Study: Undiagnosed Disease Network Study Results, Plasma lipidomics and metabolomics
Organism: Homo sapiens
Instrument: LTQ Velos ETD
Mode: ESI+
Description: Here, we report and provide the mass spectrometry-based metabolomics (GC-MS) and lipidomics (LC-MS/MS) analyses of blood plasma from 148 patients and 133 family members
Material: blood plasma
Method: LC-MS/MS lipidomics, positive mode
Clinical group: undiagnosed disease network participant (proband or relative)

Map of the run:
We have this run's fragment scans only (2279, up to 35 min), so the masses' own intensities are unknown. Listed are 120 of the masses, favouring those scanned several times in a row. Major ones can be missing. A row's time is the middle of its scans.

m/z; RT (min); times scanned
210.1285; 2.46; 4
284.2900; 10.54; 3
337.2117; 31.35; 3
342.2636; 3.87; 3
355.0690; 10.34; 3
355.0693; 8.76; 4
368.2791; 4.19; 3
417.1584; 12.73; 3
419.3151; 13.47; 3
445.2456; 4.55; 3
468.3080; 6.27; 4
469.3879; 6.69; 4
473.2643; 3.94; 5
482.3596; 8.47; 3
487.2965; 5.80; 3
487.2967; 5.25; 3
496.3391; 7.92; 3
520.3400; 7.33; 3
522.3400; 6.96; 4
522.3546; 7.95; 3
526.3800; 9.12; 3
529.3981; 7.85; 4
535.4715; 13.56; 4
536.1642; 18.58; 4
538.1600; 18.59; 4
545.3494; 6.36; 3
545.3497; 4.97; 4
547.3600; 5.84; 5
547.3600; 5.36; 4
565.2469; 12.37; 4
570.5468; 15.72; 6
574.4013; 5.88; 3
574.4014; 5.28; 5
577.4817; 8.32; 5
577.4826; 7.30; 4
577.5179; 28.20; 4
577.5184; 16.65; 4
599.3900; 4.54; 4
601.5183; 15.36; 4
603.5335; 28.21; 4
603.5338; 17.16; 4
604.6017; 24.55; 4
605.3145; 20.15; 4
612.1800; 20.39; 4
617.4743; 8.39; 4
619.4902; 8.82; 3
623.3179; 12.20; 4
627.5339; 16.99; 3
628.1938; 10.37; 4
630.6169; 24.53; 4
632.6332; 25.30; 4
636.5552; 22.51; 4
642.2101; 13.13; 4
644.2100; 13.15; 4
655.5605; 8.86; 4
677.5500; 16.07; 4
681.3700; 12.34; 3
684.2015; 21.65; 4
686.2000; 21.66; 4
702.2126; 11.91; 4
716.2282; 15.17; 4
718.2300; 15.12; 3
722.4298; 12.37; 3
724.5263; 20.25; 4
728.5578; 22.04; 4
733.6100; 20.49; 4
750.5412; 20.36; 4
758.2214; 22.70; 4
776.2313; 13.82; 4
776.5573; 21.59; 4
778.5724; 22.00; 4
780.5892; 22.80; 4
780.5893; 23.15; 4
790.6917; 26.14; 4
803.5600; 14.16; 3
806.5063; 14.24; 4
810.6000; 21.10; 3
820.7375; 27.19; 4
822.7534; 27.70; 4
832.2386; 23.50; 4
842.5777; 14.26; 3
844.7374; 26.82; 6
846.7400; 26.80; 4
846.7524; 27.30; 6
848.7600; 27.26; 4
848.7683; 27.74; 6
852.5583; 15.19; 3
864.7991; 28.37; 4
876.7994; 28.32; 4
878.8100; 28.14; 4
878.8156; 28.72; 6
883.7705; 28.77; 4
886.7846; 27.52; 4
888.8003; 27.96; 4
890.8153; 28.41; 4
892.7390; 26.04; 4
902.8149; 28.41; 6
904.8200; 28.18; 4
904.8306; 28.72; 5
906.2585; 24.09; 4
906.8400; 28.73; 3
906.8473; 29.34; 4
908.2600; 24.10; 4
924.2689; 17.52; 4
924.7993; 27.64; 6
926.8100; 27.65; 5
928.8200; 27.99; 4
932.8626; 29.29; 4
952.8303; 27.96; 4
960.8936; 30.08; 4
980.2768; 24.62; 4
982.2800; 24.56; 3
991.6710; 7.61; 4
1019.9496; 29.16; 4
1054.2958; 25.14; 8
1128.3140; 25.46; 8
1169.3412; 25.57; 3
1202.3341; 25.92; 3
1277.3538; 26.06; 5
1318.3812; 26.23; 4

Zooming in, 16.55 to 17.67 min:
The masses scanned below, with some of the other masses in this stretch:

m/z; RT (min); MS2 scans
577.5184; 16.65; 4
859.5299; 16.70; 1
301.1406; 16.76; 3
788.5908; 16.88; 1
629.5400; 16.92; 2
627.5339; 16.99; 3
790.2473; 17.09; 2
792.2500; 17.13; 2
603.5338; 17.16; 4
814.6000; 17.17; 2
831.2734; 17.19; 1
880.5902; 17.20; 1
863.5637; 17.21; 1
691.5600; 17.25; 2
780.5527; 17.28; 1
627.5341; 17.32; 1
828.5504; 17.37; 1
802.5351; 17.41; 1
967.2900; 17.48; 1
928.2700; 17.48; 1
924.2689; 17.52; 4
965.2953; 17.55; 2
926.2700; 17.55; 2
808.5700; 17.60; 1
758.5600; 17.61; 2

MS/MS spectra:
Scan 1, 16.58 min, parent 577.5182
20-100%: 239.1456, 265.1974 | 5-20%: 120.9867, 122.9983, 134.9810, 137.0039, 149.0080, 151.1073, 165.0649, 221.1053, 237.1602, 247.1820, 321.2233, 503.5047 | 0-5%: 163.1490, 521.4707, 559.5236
Ion formula C37H69O4+; adduct and structure open. A better scan would help confirm this.

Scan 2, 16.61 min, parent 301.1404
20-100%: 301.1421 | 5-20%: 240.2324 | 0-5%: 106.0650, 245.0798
Tentative composition C16H22NaO4+.

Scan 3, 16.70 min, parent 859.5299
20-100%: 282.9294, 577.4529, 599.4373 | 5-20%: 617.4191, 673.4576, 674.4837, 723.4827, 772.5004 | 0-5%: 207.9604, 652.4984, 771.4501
Tentative composition C43H81NaO13P+. A better scan would help confirm this.

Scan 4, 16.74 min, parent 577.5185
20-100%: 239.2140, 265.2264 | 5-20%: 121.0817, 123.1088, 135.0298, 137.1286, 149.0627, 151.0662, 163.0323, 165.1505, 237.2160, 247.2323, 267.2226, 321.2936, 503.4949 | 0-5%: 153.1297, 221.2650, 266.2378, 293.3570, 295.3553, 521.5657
Ion formula C37H69O4+; adduct and structure open. A better scan would help confirm this. Some main peaks are unassigned, so the spectrum may be mixed.

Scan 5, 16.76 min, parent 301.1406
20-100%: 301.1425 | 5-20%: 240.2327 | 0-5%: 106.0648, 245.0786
Tentative composition C16H22NaO4+.

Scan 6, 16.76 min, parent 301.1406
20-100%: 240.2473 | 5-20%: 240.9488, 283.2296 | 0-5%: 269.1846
Ion formula C16H22NaO4+; adduct and structure open. Another ion of the same compound would help confirm this. Some main peaks are unassigned, so the spectrum may be mixed.

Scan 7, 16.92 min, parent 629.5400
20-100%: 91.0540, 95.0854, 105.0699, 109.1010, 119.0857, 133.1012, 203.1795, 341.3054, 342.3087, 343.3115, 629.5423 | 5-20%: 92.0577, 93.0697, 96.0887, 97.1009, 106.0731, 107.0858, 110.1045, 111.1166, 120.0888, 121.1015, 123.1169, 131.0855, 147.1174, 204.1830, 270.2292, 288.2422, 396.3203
Tentative composition C41H71O4+. The selected precursor is its M+2 isotope peak. Confidence 0.84.

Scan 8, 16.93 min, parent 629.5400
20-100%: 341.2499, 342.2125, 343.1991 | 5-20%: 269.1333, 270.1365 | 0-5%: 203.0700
Tentative composition C41H71O4+. The selected precursor is its M+2 isotope peak.

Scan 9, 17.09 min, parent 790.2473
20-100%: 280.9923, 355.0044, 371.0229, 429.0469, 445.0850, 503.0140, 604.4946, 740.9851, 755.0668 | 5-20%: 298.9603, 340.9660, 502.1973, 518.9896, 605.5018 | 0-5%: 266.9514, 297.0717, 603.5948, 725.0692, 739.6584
Likely siloxane background ion. A better scan would help confirm this. Confidence 0.93.

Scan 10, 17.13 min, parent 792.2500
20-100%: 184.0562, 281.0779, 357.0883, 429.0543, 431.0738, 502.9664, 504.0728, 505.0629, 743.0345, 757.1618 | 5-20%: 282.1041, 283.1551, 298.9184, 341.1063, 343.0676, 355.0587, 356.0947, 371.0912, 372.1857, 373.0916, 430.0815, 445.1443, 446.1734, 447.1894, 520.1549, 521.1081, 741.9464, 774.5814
Likely siloxane background ion. A better scan would help confirm this. Confidence 0.93.

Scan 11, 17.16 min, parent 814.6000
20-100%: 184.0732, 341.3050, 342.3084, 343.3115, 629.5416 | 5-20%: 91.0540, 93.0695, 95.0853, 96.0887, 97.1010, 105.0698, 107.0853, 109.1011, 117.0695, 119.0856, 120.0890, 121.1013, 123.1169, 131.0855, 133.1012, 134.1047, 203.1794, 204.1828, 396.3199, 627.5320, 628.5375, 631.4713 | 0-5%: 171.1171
Fragments with one fitting formula: 133.1012 C10H13+, 131.0855 C10H11+, 123.1169 C9H15+, 121.1013 C9H13+, 119.0856 C9H11+, 117.0695 C9H9+, 109.1011 C8H13+, 107.0853 C8H11+, 105.0698 C8H9+, 97.1010 C7H13+, 95.0853 C7H11+, 93.0695 C7H9+, 91.0540 C7H7+.

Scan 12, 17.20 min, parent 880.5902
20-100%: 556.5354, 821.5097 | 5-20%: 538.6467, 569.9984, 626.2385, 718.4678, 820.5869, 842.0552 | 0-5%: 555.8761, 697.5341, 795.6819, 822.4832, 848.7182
A weak lead: PI 36:2, C45H83O13P, [M+NH4]+. A better scan would help confirm this. Confidence 0.68.
Peaks: m/z 718.4678 C37H69NO10P+ (C8H18O3 lost)

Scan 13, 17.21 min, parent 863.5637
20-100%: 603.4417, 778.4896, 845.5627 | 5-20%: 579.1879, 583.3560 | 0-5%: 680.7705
Tentative composition C45H84O13P+. A better scan would help confirm this.

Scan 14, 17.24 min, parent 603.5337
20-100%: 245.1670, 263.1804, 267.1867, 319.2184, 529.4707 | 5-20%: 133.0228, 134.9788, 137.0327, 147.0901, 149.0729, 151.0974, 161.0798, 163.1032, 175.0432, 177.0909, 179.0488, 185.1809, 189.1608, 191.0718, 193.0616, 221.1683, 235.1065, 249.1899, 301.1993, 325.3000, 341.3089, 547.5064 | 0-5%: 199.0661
Tentative composition C39H71O4+. Some main peaks are unassigned, so the spectrum may be mixed.

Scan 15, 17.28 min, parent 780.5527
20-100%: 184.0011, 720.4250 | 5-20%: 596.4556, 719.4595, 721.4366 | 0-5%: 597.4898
Likely the lipid PC 36:5 (C44H78NO8P, [M+H]+). A better scan would help confirm this. Confidence 0.79.
Peaks: m/z 184.0011 C3H7NO6P+

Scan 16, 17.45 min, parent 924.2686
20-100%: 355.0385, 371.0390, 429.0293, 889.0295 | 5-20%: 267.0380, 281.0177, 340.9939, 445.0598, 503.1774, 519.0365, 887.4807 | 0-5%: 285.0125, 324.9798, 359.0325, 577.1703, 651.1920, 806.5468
Likely siloxane background ion. A better scan would help confirm this. Confidence 0.93.

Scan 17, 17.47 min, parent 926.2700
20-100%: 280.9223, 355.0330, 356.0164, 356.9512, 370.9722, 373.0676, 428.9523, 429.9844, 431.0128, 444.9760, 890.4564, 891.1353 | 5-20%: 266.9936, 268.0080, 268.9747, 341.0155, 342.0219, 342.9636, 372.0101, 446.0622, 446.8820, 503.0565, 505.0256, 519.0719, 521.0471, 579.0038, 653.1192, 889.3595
Likely siloxane background ion. A better scan would help confirm this. Confidence 0.93.

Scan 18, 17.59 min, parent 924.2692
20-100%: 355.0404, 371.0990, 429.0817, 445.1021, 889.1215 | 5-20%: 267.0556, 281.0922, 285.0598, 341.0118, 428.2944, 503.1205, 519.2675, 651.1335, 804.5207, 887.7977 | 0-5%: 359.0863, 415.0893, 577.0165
Likely siloxane background ion. A better scan would help confirm this. Confidence 0.93.

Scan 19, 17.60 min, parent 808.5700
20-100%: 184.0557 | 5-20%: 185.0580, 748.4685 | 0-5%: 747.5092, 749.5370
Tentative composition C42H83NO11P+. A better scan would help confirm this. Some main peaks are unassigned, so the spectrum may be mixed.

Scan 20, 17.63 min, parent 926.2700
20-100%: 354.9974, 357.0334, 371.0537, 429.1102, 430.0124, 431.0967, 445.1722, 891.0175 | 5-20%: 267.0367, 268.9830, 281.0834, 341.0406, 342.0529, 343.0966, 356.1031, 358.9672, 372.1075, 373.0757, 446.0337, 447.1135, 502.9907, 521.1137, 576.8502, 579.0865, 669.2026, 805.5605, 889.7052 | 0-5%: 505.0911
Likely siloxane background ion. A better scan would help confirm this. Confidence 0.87.

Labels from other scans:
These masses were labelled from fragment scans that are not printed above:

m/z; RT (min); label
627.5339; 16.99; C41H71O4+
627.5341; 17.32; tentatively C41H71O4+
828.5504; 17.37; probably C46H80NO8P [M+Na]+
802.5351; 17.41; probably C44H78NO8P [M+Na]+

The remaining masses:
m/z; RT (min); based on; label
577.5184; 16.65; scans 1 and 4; probably C37H69O4+
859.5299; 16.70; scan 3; tentatively C43H81NaO13P+
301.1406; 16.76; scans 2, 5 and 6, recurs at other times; tentatively C16H22NaO4+ (perhaps background, or a peak's tail)
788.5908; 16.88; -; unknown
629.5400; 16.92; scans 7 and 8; perhaps an isotope peak of C41H71O4+
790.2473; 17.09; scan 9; probably a siloxane background ion
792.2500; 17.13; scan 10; probably a siloxane background ion
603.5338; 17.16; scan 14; tentatively C39H71O4+ (the spectrum may be mixed)
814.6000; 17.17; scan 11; unknown
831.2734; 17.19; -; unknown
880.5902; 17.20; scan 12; tentatively PI 36:2, C45H83O13P [M+NH4]+
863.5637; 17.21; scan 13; tentatively C45H84O13P+
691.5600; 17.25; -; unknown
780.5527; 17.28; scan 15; likely PC 36:5, C44H78NO8P [M+H]+
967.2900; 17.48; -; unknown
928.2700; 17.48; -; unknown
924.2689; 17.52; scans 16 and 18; probably a siloxane background ion
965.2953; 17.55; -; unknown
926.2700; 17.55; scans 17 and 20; probably a siloxane background ion
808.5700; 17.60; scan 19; tentatively C42H83NO11P+ (the spectrum may be mixed)
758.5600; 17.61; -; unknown